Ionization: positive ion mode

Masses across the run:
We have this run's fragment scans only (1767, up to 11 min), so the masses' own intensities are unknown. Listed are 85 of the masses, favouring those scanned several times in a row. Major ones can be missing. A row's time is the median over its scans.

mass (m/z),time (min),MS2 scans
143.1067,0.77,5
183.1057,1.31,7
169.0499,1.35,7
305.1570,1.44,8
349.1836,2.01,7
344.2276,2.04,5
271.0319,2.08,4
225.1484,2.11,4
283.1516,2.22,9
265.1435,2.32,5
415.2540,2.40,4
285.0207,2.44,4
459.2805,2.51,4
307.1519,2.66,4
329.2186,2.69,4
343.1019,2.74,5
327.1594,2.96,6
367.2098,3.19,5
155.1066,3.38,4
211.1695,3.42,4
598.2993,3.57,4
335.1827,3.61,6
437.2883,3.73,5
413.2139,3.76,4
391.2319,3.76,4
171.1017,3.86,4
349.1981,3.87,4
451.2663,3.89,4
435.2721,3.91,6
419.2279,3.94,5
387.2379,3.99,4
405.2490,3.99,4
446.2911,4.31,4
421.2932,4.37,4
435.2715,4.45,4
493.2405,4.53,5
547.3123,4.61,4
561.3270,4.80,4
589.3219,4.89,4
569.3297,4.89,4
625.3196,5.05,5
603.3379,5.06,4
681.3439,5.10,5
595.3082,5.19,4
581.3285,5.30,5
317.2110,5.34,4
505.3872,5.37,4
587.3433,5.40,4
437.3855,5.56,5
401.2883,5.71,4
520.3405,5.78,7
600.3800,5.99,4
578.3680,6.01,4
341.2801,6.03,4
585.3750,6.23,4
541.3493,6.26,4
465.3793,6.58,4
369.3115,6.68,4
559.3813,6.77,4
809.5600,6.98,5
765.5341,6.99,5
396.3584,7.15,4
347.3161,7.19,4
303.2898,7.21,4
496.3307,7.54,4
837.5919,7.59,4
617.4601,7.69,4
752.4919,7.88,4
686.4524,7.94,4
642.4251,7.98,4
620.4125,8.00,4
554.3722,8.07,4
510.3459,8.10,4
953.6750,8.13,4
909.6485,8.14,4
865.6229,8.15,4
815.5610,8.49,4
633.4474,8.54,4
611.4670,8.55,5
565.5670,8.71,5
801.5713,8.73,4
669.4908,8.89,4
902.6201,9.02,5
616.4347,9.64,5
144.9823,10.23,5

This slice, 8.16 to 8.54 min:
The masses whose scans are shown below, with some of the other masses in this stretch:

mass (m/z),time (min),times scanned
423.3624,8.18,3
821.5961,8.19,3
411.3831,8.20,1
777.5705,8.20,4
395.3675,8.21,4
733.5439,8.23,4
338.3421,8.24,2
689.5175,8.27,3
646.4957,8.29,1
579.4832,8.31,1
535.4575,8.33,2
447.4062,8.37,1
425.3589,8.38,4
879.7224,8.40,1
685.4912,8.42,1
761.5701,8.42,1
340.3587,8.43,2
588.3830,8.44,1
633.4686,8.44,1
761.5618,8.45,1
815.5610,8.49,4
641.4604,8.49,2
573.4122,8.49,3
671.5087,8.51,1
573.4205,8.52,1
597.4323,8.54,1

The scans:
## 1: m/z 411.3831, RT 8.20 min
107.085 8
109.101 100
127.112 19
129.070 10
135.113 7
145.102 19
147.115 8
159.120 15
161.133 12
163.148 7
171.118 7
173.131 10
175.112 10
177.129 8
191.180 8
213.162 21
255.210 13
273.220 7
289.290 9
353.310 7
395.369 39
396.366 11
Composition C26H51O3+; not identified further. Estimated probability 0.91. Likely class: Fatty Acyls.
Annotated peaks:
- 191.180 = C14H23+
- 163.148 = C12H19+
- 161.133 = C12H17+
- 145.102 = C11H13+
- 127.112 = C8H15O+
- 109.101 = C8H13+

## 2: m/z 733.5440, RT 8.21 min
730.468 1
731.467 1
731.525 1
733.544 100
Best ion formula, uncertain: C38H78NaO11+. This ion alone may not settle the call.

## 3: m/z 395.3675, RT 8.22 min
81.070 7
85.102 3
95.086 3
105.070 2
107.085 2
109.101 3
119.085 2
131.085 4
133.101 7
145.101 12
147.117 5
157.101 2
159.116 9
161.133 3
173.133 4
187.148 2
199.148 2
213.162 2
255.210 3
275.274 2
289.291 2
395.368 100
Best ion formula, uncertain: C29H47+. Estimated probability 0.88. Likely class: Steroids and steroid derivatives.
Ranked candidates:
- Ikshusterol, CCC(CCC(C)C1CCC2C3C(O)C=C4CC(O)CCC4(C)C3CCC12C)C(C)C as [M+H-2H2O]+ 0.19
- Stigmast-4-ene-3,6-diol, CCC(CCC(C)C1CCC2C3CC(O)C4=CC(O)CCC4(C)C3CCC12C)C(C)C as [M+H-2H2O]+ 0.04
- CCC(CCC(C)C1CCC2C3C=CC4=CC=CCC4(C)C3CCC12C)C(C)C as [M+H]+ 0.04
- other 0.73
Annotated peaks:
- 395.368 = C29H47+ (precursor)
- 275.274 = C20H35+
- 255.210 = C19H27+
- 199.148 = C15H19+
- 187.148 = C14H19+
- 173.133 = C13H17+
- 161.133 = C12H17+
- 159.116 = C12H15+
- 157.101 = C12H13+
- 147.117 = C11H15+
- 145.101 = C11H13+
- 133.101 = C10H13+
- 131.085 = C10H11+
- 119.085 = C9H11+
- 109.101 = C8H13+
- 107.085 = C8H11+
- 105.070 = C8H9+
- 95.086 = C7H11+
- 85.102 = C6H13+
- 81.070 = C6H9+

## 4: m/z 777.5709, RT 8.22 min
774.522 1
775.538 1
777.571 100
Best ion formula, uncertain: C40H82NaO12+. This ion alone may not settle the call.

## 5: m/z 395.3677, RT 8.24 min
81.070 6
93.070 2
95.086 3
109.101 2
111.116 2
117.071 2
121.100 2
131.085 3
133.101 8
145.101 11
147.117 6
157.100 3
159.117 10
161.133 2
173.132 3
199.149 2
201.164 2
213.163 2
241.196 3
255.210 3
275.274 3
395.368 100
Best ion formula, uncertain: C29H47+. Estimated probability 0.88. Likely class: Steroids and steroid derivatives.
Ranked candidates:
- Ikshusterol, CCC(CCC(C)C1CCC2C3C(O)C=C4CC(O)CCC4(C)C3CCC12C)C(C)C as [M+H-2H2O]+ 0.19
- Stigmast-4-ene-3,6-diol, CCC(CCC(C)C1CCC2C3CC(O)C4=CC(O)CCC4(C)C3CCC12C)C(C)C as [M+H-2H2O]+ 0.04
- CCC(CCC(C)C1CCC2C3C=CC4=CC=CCC4(C)C3CCC12C)C(C)C as [M+H]+ 0.04
- other 0.73
Annotated peaks:
- 395.368 = C29H47+ (precursor)
- 275.274 = C20H35+
- 241.196 = C18H25+
- 201.164 = C15H21+
- 199.149 = C15H19+
- 173.132 = C13H17+
- 161.133 = C12H17+
- 159.117 = C12H15+
- 147.117 = C11H15+
- 145.101 = C11H13+
- 133.101 = C10H13+
- 121.100 = C9H13+
- 111.116 = C8H15+
- 109.101 = C8H13+
- 95.086 = C7H11+
- 93.070 = C7H9+
- 81.070 = C6H9+

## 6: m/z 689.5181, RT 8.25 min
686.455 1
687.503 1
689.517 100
Best ion formula, uncertain: C36H74NaO10+. This ion alone may not settle the call.

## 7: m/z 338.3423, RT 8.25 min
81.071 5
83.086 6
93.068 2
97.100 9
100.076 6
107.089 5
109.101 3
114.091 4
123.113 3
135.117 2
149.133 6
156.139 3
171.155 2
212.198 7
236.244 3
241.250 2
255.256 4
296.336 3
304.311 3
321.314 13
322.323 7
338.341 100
Probably FA 22:1 amide, C22H43NO, as [M+H]+.

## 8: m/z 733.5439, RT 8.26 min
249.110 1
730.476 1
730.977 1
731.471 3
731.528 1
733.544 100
Best ion formula, uncertain: C38H78NaO11+. This ion alone may not settle the call.

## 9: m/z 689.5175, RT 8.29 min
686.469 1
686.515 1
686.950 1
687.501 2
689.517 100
Composition C36H74NaO10+; not identified further. This ion alone may not settle the call.

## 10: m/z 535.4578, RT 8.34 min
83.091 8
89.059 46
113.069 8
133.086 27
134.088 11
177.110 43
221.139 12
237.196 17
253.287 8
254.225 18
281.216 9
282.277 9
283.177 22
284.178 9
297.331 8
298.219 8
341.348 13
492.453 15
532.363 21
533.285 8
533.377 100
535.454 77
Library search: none. No confident formula. Neutral losses: HNCO to 492.453. Low-mass fragments fit 133.086 C6H13O3+. Commonly read as 133.086 (polyethylene glycol unit), though other structures fit.

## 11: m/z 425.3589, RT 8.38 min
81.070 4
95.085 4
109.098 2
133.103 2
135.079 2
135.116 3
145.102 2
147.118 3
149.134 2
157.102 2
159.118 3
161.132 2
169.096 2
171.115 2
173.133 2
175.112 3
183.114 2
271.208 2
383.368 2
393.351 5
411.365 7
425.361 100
Best ion formula, uncertain: C24H50NaO4+. This ion alone may not settle the call.

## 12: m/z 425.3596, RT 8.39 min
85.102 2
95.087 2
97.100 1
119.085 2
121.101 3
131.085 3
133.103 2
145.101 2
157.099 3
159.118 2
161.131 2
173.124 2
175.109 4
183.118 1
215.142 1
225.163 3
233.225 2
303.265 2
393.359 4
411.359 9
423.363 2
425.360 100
Composition C24H50NaO4+; not identified further. This ion alone may not settle the call.

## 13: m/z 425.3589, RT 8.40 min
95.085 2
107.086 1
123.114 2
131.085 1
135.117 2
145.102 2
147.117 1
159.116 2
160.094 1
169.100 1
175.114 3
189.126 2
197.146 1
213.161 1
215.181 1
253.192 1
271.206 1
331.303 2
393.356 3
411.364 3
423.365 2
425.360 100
Best ion formula, uncertain: C24H50NaO4+. This ion alone may not settle the call.

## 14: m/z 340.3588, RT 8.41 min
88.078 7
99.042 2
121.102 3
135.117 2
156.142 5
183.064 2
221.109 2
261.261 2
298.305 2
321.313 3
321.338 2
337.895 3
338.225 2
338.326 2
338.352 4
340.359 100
Best ion formula, uncertain: C22H46NO+. This scan alone may not settle the call.

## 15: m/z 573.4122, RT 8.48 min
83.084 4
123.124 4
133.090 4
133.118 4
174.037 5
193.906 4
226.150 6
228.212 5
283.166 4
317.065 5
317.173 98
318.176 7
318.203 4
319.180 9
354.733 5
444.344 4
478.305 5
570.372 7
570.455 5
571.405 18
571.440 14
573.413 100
Best ion formula, uncertain: C33H58NaO6+. Estimated probability 0.61.
Annotated peaks:
- 573.413 = C33H58NaO6+ (precursor)
- 317.173 = C17H26NaO4+
- 283.166 = C17H24NaO2+

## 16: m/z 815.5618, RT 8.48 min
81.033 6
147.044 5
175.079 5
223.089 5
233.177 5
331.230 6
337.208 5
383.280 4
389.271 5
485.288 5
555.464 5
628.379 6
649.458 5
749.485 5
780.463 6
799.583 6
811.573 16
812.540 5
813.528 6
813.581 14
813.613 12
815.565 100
Best ion formula, uncertain: C42H82NNaO10P+. The selected precursor is its M+1 isotope peak.

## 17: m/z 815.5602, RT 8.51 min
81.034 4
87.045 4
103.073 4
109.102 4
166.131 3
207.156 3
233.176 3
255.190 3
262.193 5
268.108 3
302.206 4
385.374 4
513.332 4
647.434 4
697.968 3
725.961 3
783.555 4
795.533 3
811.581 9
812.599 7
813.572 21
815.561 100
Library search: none. No confident formula. Low-mass fragments fit 109.102 C8H13+, 81.034 C5H5O+.

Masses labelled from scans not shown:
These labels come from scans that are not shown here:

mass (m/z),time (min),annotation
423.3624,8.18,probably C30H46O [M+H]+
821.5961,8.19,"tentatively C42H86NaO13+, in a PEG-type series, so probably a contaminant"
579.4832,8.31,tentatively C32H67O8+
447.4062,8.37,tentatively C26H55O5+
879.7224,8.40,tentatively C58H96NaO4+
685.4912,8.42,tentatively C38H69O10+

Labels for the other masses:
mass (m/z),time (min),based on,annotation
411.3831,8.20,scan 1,C26H51O3+
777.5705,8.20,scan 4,"tentatively C40H82NaO12+, in a PEG-type series, so probably a contaminant"
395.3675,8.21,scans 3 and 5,tentatively C29H47+
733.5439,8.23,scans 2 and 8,"tentatively C38H78NaO11+, in a PEG-type series, so probably a contaminant"
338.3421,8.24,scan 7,"likely FA 22:1 amide, C22H43NO [M+H]+, usually a lab contaminant"
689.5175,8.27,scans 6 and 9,"tentatively C36H74NaO10+, in a PEG-type series, so probably a contaminant"
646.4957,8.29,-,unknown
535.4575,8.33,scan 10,unknown
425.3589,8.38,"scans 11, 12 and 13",tentatively C24H50NaO4+
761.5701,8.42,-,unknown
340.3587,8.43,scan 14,tentatively C22H46NO+
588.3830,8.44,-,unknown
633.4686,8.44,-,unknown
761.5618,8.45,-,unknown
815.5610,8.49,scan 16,perhaps an isotope peak of C42H82NNaO10P+
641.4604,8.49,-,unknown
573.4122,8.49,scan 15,tentatively C33H58NaO6+
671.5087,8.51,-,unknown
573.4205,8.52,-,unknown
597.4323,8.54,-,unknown